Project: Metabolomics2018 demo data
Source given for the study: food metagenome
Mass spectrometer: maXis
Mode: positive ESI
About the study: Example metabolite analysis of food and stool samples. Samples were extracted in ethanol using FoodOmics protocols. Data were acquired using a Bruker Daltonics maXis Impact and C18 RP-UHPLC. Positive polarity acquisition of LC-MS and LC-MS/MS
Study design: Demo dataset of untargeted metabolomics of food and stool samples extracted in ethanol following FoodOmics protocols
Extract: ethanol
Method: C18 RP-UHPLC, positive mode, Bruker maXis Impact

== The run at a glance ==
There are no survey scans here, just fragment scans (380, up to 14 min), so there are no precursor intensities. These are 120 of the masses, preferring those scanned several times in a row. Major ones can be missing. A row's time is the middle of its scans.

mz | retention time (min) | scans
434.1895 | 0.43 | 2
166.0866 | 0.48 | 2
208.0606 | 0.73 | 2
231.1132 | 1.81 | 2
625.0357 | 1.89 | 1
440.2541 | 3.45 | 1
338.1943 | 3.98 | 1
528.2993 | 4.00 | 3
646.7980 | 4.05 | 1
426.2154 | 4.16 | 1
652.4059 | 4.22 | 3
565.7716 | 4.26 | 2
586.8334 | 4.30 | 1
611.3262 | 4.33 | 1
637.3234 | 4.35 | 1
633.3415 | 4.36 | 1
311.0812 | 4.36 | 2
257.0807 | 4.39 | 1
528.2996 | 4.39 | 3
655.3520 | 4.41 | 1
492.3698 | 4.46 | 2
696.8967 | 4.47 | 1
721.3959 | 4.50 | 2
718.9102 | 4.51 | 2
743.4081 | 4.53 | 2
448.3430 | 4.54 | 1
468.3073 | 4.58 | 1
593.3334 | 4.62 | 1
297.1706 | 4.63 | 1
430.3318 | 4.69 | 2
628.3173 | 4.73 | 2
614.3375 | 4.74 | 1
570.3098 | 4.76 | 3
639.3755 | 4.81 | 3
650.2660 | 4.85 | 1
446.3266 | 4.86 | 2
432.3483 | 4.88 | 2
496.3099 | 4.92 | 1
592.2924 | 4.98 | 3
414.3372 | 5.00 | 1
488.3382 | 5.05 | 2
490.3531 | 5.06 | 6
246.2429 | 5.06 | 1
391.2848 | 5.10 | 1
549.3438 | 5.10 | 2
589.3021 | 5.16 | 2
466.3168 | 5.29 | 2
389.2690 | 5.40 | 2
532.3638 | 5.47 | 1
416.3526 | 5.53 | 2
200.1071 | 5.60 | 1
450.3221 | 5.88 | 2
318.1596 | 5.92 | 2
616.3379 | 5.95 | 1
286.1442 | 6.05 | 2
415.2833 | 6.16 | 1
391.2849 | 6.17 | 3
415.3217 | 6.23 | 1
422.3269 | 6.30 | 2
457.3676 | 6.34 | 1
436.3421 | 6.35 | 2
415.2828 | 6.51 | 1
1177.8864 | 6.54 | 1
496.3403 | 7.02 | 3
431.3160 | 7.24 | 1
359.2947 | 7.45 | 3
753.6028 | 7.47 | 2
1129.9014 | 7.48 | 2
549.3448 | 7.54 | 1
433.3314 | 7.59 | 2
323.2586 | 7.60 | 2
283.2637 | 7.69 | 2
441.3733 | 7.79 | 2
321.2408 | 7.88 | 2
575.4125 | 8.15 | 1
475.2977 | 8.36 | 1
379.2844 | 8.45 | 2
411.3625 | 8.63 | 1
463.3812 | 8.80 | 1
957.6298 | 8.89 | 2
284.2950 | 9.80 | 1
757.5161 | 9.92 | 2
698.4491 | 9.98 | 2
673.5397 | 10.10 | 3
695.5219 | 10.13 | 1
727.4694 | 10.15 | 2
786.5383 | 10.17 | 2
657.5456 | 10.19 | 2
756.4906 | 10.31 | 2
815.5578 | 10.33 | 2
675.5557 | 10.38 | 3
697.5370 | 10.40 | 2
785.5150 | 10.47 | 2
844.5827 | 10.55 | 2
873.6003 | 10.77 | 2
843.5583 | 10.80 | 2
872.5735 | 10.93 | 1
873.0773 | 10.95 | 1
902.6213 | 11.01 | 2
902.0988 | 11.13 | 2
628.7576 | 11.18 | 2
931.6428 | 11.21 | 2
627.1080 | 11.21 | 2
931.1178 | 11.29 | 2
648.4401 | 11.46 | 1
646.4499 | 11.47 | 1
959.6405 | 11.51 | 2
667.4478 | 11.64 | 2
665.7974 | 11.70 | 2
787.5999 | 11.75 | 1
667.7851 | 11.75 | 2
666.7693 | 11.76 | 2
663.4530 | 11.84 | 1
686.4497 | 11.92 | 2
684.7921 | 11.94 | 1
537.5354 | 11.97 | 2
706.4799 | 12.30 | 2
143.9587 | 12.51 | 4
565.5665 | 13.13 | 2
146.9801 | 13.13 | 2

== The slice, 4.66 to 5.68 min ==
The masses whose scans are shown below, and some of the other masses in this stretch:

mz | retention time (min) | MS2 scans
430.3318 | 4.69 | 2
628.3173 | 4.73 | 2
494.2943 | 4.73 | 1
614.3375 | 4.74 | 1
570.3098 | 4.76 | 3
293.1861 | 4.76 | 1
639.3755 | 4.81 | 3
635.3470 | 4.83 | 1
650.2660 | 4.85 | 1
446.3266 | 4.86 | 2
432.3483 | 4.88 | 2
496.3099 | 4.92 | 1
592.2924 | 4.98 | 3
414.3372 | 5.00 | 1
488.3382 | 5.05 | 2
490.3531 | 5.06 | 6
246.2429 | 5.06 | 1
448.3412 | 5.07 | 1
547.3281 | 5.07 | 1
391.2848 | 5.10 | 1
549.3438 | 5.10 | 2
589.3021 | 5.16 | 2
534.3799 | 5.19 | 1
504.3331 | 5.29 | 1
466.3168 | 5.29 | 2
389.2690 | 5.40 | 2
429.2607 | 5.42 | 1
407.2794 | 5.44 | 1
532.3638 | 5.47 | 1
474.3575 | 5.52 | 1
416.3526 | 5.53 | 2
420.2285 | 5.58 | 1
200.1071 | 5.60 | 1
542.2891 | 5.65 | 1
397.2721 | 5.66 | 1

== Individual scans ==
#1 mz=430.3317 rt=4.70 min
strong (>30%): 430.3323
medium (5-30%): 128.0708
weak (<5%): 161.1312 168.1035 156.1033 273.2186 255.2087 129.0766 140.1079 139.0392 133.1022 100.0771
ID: The ion is C27H44NO3+. A better scan would help confirm this. (p = 0.93).
Peaks:
- 128.0708 C6H10NO2+
- 133.1022 C10H13+
- 139.0392 C7H7O3+
- 140.1079 C8H14NO+
- 430.3323 precursor

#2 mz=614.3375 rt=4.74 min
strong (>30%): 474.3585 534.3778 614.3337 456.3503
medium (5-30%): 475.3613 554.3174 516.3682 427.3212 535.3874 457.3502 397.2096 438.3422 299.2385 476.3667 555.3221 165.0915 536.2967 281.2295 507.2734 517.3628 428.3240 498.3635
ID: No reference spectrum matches. Formula: undetermined. Mass differences fit C2H4O2 to 554.3174. Small ions: 165.0915 C10H13O2+.

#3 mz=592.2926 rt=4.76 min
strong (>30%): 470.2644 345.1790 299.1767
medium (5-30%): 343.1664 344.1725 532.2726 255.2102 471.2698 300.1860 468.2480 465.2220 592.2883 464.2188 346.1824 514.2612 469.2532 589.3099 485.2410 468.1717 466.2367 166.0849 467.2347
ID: C29H47NNaO8S+; most likely C29H47NO8S as [M+Na]+. No structure assigned. A better scan would help confirm this. (p = 0.77).
Peaks:
- 166.0849 C7H13NNaO2+
- 255.2102 C19H27+
- 345.1790 C16H27NO7+•
- 470.2644 C26H39NaO6+•
- 592.2883 precursor

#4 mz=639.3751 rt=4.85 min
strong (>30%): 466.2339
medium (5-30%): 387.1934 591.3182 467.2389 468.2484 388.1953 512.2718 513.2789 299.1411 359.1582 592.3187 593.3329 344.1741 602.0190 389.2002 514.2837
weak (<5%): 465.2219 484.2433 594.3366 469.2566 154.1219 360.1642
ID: C35H51N4O7+; most likely C35H50N4O7 as [M+H]+. No structure assigned. A better scan would help confirm this. (p = 0.87).
Peaks:
- 299.1411 C20H17N3+•
- 387.1934 C21H27N2O5+
- 388.1953 C16H28N4O7+•
- 466.2339 C26H32N3O5+
- 468.2484 C26H34N3O5+
- 484.2433 C26H34N3O6+
- 591.3182 C33H43N4O6+
- 593.3329 C33H45N4O6+ (loss of C2H6O)

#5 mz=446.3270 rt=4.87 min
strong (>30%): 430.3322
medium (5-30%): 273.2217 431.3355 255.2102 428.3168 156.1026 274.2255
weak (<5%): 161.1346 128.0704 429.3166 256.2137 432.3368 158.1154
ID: The ion is C27H44NO4+.

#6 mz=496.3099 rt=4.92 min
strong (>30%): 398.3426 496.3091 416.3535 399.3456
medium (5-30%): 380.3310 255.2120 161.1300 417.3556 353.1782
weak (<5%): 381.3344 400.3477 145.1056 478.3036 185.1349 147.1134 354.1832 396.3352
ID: Tentative composition C27H46NO5S+. (p = 0.52).
Peaks:
- 255.2120 C19H27+
- 353.1782 C19H29O4S+
- 398.3426 C27H44NO+ (loss of H2O4S)
- 416.3535 C27H46NO2+ (loss of SO3)
- 496.3091 precursor

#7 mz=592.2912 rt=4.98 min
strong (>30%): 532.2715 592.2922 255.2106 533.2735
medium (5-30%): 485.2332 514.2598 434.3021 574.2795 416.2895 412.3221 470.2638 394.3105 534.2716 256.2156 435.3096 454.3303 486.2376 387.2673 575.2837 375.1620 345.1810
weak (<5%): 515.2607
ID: C29H47NNaO8S+; most likely C29H47NO8S as [M+Na]+. No structure assigned. (p = 0.84).
Peaks:
- 255.2106 C19H27+
- 412.3221 C27H42NO2+
- 416.2895 C24H41NaO4+•
- 434.3021 C27H41NNaO2+
- 454.3303 C27H45NNaO3+
- 470.2638 C26H39NaO6+•
- 485.2332 C26H38NaO5S+
- 514.2598 C27H41NNaO5S+ (loss of C2H6O3)
- 532.2715 C27H43NNaO6S+ (loss of C2H4O2)
- 592.2922 precursor

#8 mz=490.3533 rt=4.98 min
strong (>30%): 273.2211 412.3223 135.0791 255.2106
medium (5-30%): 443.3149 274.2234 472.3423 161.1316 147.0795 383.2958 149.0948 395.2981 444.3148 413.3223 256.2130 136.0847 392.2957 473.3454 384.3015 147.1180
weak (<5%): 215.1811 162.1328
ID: Tentative composition C29H48NO5+. Another ion of the same compound would help confirm this. (p = 0.75).
Peaks:
- 147.1180 C11H15+
- 255.2106 C19H27+
- 273.2211 C19H29O+
- 383.2958 C26H39O2+
- 392.2957 C27H38NO+
- 412.3223 C27H42NO2+ (loss of C2H6O3)
- 443.3149 C28H43O4+ (loss of CH5NO)
- 472.3423 C29H46NO4+ (loss of H2O)

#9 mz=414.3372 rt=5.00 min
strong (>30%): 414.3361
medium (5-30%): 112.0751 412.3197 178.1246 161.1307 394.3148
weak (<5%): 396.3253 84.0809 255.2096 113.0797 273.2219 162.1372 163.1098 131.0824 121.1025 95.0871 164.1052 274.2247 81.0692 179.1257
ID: Tentative composition C27H44NO2+. A better scan would help confirm this.

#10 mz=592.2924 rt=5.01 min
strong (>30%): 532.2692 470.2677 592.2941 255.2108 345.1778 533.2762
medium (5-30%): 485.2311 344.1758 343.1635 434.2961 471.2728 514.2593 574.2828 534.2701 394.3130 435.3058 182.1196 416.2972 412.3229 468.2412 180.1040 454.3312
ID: C29H47NNaO8S+; most likely C29H47NO8S as [M+Na]+. No structure assigned. A better scan would help confirm this. (p = 0.78).
Peaks:
- 255.2108 C19H27+
- 343.1635 C16H25NO7+•
- 345.1778 C16H27NO7+•
- 412.3229 C27H42NO2+
- 454.3312 C27H45NNaO3+
- 514.2593 C27H41NNaO5S+ (loss of C2H6O3)
- 532.2692 C27H43NNaO6S+ (loss of C2H4O2)
- 574.2828 C29H45NNaO7S+ (loss of H2O)
- 592.2941 precursor

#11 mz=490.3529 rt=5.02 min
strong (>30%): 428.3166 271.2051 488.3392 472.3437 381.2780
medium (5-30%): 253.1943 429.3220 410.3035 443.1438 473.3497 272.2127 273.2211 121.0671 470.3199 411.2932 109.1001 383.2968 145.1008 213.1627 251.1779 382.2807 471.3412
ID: Tentative composition C29H48NO5+. (p = 0.75).
Peaks:
- 145.1008 C11H13+
- 271.2051 C19H27O+
- 273.2211 C19H29O+
- 381.2780 C26H37O2+
- 410.3035 C24H42O5+•
- 428.3166 C27H42NO3+ (loss of C2H6O2)
- 472.3437 C29H46NO4+ (loss of H2O)

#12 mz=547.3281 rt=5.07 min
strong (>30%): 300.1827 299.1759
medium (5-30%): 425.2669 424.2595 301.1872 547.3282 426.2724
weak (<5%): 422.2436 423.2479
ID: C32H43N4O4+; most likely C32H42N4O4 as [M+H]+. No structure assigned. (p = 0.80).
Peaks:
- 299.1759 C18H23N2O2+
- 300.1827 C18H24N2O2+•
- 424.2595 C25H34N3O3+
- 425.2669 C25H35N3O3+•
- 547.3282 precursor

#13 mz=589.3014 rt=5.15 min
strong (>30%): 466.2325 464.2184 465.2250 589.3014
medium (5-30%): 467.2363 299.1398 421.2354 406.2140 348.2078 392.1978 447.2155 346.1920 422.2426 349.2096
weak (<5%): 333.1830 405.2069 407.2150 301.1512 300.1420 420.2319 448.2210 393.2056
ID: C33H41N4O6+; most likely C33H40N4O6 as [M+H]+. No structure assigned. (p = 0.87).
Peaks:
- 299.1398 C17H19N2O3+
- 346.1920 C22H24N3O+
- 348.2078 C22H26N3O+
- 392.1978 C23H26N3O3+
- 405.2069 C26H29O4+
- 406.2140 C24H28N3O3+
- 421.2354 C22H33N2O6+
- 464.2184 C26H30N3O5+
- 465.2250 C26H31N3O5+•
- 589.3014 precursor
Possible structures for C33H40N4O6 [M+H]+ (probability):
- CC=C1C(=CC2=NC(=Cc3[nH]c(CC4NC(=O)C(CC)=C4C)c(C)c3CCC(=O)O)C(CCC(=O)O)=C2C)NC(=O)C1C (in silico), p=13%
- other, p=87%

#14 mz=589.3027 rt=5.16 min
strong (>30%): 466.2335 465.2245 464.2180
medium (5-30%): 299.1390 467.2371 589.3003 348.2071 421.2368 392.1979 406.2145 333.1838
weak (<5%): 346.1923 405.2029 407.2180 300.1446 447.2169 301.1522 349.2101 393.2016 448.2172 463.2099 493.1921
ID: C33H41N4O6+; most likely C33H40N4O6 as [M+H]+. No structure assigned. (p = 0.86).
Peaks:
- 299.1390 C17H19N2O3+
- 346.1923 C22H24N3O+
- 348.2071 C22H26N3O+
- 392.1979 C23H26N3O3+
- 405.2029 C21H29N2O6+
- 464.2180 C26H30N3O5+
- 466.2335 C26H32N3O5+
Possible structures for C33H40N4O6 [M+H]+ (probability):
- CC=C1C(=CC2=NC(=Cc3[nH]c(CC4NC(=O)C(CC)=C4C)c(C)c3CCC(=O)O)C(CCC(=O)O)=C2C)NC(=O)C1C (in silico), p=13%
- other, p=87%

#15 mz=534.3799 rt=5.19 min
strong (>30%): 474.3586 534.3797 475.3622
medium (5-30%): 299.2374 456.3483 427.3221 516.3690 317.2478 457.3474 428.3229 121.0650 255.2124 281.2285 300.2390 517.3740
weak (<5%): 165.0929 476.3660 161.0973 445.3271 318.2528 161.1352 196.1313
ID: C31H52NO6+; most likely C31H51NO6 as [M+H]+. No structure assigned. (p = 0.73).
Peaks:
- 121.0650 C8H9O+
- 299.2374 C21H31O+
- 317.2478 C21H33O2+
- 427.3221 C28H43O3+
- 456.3483 C29H46NO3+ (loss of C2H6O3)
- 474.3586 C29H48NO4+ (loss of C2H4O2)
- 516.3690 C31H50NO5+ (loss of H2O)
- 534.3797 precursor

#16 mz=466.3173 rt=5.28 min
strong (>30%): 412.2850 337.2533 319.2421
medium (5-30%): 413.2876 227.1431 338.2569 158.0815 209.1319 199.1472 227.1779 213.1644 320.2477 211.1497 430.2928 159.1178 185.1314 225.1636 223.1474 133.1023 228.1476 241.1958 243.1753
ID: [M+H]+ of C26H43NO6, probably glycocholic acid, CC(CCC(=O)NCC(=O)O)C1CCC2C3C(O)CC4CC(O)CCC4(C)C3CC(O)C12C. (p = 0.89).
Peaks:
- 133.1023 C10H13+
- 158.0815 C7H12NO3+ (piece *C(C)CCC(=O)NCC(=O)O)
- 159.1178 C12H15+
- 209.1319 C16H17+
- 213.1644 C16H21+
- 225.1636 C17H21+
- 227.1431 C16H19O+
- 241.1958 C18H25+
- 243.1753 C17H23O+
- 319.2421 C24H31+
- 337.2533 C24H33O+
- 412.2850 C26H38NO3+ (loss of 3 H2O)
Possible structures for C26H43NO6 [M+H]+ (probability):
- glycocholic acid, CC(CCC(=O)NCC(=O)O)C1CCC2C3C(O)CC4CC(O)CCC4(C)C3CC(O)C12C, p=89%
- other, p=11%

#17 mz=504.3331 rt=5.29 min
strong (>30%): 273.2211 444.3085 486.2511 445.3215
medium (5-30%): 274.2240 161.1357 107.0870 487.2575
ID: Tentative composition C29H46NO6+.

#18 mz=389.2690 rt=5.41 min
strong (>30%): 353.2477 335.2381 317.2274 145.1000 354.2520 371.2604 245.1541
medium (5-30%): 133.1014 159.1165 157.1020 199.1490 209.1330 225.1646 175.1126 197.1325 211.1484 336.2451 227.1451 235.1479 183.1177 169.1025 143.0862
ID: [M+H-H2O]+ of C24H38O5, probably 7-Ketodeoxycholic acid, CC(CCC(=O)O)C1CCC2C3C(=O)CC4CC(O)CCC4(C)C3CC(O)C12C. (p = 0.73). Class: Steroids and steroid derivatives.
Peaks:
- 133.1014 C10H13+
- 143.0862 C11H11+
- 157.1020 C12H13+
- 159.1165 C12H15+
- 175.1126 C12H15O+
- 183.1177 C14H15+
- 197.1325 C15H17+
- 199.1490 C15H19+
- 209.1330 C16H17+
- 211.1484 C16H19+
- 225.1646 C17H21+
- 245.1541 C16H21O2+
- 317.2274 C24H29+
- 335.2381 C24H31O+ (loss of 3 H2O)
- 336.2451 C24H32O+•
- 353.2477 C24H33O2+ (loss of 2 H2O)
Possible structures (probability):
- 7-Ketodeoxycholic acid, CC(CCC(=O)O)C1CCC2C3C(=O)CC4CC(O)CCC4(C)C3CC(O)C12C as [M+H-H2O]+, p=73%
- 9(11),(5beta)-Cholenic acid-3alpha-ol-12-one, CC(CCC(=O)O)C1CCC2C3CCC4CC(O)CCC4(C)C3=CC(=O)C12C as [M+H]+, p=4%
- other, p=23%

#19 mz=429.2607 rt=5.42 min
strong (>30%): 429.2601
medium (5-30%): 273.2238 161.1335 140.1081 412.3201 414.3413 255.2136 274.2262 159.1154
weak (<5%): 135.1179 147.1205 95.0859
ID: The ion is C24H38NaO5+. Another ion of the same compound would help confirm this.

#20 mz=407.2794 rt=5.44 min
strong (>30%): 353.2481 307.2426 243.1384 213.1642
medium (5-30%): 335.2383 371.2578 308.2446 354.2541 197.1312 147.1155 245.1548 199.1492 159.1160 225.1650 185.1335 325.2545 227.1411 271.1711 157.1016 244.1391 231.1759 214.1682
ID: Elutes with scan 18, and together they fit one molecule, C24H38O5, as [M+H-H2O]+ there and [M+H]+ here. Going by this scan only: 3-alpha-7-beta-12-keto, C24H38O5, [M+H]+, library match (level 2). SMILES CC(CCC(=O)O)C1CCC2C3C(O)CC4CC(O)CCC4(C)C3CC(=O)C12C.
Peaks:
- 157.1016 C12H13+
- 185.1335 C14H17+
- 199.1492 C15H19+
- 213.1642 C16H21+
- 245.1548 C16H21O2+
- 307.2426 C23H31+
- 335.2383 C24H31O+
- 353.2481 C24H33O2+ (loss of 3 H2O)
- 371.2578 C24H35O3+ (loss of 2 H2O)

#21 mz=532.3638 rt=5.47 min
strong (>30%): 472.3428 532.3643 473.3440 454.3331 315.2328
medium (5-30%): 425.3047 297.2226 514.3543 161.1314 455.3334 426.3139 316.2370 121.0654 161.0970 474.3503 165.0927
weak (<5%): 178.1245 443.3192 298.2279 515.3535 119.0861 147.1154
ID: Tentative composition C31H50NO6+. (p = 0.66).
Peaks:
- 119.0861 C9H11+
- 121.0654 C8H9O+
- 161.0970 C11H13O+
- 297.2226 C21H29O+
- 315.2328 C21H31O2+
- 425.3047 C28H41O3+
- 426.3139 C28H42O3+•
- 454.3331 C29H44NO3+ (loss of C2H6O3)
- 472.3428 C29H46NO4+ (loss of C2H4O2)
- 514.3543 C31H48NO5+ (loss of H2O)
- 532.3643 precursor

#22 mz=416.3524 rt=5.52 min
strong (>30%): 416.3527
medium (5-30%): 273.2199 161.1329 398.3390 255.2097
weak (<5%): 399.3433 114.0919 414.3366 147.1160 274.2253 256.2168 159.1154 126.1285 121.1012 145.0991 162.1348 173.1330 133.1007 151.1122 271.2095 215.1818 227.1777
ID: The ion is C27H46NO2+. A better scan would help confirm this.

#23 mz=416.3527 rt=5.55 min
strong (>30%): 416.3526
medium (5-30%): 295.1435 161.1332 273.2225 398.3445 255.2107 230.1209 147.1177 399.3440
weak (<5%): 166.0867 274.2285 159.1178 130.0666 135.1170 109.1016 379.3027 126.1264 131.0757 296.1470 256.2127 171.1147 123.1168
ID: The ion is C27H46NO2+. (p = 1.00). Class: Steroids and steroid derivatives.
Peaks:
- 109.1016 C8H13+
- 123.1168 C9H15+
- 135.1170 C10H15+
- 147.1177 C11H15+
- 159.1178 C12H15+
- 161.1332 C12H17+
- 166.0867 C9H12NO2+
- 255.2107 C19H27+
- 273.2225 C19H29O+
- 416.3526 precursor

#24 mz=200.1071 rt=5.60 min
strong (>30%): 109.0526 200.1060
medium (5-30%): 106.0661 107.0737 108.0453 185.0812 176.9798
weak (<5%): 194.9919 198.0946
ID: Tentatively 3-(4-methylanilino)phenol, Cc1ccc(Nc2cccc(O)c2)cc1 or a related isomer (C13H13NO, [M+H]+). (p = 0.50).
Peaks:
- 106.0661 C7H8N+ (loss of C6H6O)
- 107.0737 C7H9N+•
- 108.0453 C6H6NO+ (loss of C7H8)
- 109.0526 C6H7NO+•
- 200.1060 precursor

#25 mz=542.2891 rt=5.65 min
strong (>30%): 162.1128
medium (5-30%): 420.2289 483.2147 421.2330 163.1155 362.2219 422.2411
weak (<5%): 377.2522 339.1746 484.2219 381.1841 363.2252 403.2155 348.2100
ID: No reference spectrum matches. Formula: undetermined. Mass differences fit C3H9N to 483.2147. Small ions: 162.1128 C7H16NO3+.

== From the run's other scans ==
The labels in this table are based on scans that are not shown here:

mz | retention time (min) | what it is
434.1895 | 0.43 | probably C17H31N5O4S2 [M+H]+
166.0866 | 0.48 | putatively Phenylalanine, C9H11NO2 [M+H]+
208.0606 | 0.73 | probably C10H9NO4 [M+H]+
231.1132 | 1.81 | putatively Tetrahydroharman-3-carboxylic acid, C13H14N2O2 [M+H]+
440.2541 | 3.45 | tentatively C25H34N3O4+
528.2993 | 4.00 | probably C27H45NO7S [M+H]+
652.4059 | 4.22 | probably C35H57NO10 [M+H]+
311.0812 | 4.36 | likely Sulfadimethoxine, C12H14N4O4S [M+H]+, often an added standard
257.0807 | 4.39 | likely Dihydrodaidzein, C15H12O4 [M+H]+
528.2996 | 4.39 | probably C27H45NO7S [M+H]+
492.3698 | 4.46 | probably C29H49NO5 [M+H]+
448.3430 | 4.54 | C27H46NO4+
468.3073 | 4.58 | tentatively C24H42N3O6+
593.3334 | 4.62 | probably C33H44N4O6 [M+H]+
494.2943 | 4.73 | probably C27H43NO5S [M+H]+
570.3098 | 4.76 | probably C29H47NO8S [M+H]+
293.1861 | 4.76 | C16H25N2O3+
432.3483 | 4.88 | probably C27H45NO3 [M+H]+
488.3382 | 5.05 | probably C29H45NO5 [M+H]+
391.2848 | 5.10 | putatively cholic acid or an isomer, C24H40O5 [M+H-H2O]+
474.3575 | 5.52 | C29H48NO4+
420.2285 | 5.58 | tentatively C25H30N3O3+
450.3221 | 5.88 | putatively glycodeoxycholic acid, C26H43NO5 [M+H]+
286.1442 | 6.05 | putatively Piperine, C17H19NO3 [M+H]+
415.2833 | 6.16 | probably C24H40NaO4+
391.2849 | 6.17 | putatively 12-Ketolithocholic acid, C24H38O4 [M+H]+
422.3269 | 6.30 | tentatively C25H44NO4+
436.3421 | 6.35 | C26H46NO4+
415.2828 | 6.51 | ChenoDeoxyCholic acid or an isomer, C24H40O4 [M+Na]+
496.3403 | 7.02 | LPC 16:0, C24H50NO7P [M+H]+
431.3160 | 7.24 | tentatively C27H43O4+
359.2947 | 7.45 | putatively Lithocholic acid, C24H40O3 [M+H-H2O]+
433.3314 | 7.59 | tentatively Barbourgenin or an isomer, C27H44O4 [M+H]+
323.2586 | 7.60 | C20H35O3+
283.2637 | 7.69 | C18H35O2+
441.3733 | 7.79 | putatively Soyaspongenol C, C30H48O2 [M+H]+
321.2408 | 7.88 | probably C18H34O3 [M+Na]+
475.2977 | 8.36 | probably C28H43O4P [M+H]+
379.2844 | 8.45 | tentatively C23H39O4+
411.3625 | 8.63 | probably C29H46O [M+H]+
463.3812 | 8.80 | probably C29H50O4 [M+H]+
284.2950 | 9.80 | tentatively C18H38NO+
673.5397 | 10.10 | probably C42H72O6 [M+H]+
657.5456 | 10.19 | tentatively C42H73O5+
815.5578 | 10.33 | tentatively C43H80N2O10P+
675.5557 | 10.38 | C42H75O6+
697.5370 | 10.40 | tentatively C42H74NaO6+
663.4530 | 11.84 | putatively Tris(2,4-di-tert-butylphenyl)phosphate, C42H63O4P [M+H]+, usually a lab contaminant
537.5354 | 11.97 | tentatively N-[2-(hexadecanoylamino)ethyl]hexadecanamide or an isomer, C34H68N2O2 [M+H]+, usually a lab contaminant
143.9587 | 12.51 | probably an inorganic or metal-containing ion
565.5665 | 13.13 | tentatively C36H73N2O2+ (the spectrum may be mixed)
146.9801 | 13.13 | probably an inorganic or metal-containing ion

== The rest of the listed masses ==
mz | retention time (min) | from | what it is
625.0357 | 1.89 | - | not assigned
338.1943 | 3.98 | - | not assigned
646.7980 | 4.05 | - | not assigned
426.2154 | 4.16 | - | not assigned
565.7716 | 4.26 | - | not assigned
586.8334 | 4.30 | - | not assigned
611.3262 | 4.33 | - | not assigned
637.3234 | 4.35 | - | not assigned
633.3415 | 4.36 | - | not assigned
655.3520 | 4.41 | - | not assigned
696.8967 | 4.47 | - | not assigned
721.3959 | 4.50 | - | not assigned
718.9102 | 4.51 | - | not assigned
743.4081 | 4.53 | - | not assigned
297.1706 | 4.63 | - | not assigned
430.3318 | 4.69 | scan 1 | probably C27H44NO3+
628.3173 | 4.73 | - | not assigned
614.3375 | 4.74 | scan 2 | not assigned
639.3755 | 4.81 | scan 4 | probably C35H50N4O7 [M+H]+
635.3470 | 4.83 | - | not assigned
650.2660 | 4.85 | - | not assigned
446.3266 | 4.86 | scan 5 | probably C27H44NO4+
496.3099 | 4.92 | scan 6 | tentatively C27H46NO5S+
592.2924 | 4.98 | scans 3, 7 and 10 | probably C29H47NO8S [M+Na]+
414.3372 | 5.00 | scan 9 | tentatively C27H44NO2+
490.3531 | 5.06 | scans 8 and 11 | tentatively C29H48NO5+
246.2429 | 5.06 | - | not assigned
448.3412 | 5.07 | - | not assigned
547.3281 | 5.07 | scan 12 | probably C32H42N4O4 [M+H]+
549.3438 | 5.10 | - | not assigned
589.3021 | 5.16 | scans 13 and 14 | probably C33H40N4O6 [M+H]+
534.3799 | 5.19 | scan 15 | probably C31H51NO6 [M+H]+
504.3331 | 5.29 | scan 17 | tentatively C29H46NO6+
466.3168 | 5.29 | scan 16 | likely glycocholic acid, C26H43NO6 [M+H]+
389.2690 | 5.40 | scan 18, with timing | likely 7-Ketodeoxycholic acid, C24H38O5 [M+H-H2O]+, though it may just be [M+H-H2O]+ of the molecule that gives 407.2794 (putatively 3-alpha-7-beta-12-keto)
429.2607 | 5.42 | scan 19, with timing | probably [M+Na]+ of the molecule that gives 407.2794 (putatively 3-alpha-7-beta-12-keto)
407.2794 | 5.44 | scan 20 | putatively 3-alpha-7-beta-12-keto, C24H38O5 [M+H]+
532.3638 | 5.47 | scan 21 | tentatively C31H50NO6+
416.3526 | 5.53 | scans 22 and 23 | probably C27H46NO2+
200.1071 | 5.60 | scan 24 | tentatively 3-(4-methylanilino)phenol or an isomer, C13H13NO [M+H]+
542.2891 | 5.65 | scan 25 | not assigned
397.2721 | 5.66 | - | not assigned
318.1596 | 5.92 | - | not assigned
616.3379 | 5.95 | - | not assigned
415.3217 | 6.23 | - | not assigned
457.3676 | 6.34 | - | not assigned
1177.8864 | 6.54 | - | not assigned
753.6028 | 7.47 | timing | probably [2M+H]+ of the molecule that gives 359.2947 (putatively Lithocholic acid)
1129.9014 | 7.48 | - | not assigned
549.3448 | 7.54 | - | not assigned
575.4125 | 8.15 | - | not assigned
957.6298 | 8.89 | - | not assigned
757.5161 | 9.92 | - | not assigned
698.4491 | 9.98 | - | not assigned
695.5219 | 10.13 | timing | probably [M+Na]+ of the molecule that gives 673.5397 (C42H72O6)
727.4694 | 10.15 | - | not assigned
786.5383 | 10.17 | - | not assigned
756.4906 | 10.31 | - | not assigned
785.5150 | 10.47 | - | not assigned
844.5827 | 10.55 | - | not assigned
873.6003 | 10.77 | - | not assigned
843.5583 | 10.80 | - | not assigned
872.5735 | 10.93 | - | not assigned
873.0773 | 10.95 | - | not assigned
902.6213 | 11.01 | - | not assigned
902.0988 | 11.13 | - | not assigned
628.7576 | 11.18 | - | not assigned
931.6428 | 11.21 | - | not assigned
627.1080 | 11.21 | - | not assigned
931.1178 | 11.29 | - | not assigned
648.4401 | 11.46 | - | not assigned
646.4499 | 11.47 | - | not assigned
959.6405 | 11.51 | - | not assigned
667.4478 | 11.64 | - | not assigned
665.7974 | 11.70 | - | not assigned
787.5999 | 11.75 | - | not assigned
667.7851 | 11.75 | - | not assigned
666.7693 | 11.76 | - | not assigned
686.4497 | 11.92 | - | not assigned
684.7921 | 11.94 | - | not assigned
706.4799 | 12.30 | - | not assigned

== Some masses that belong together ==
- At 5.44 min, 2 masses probably come from one molecule, putatively 3-alpha-7-beta-12-keto (C24H38O5): 407.2794 [M+H]+ and 429.2607 [M+Na]+.
- At 7.45 min, 2 masses probably come from one molecule, putatively Lithocholic acid (C24H40O3): 359.2947 [M+H-H2O]+ and 753.6028 [2M+H]+.
- At 10.10 min, 2 masses probably come from one molecule, C42H72O6: 673.5397 [M+H]+ and 695.5219 [M+Na]+.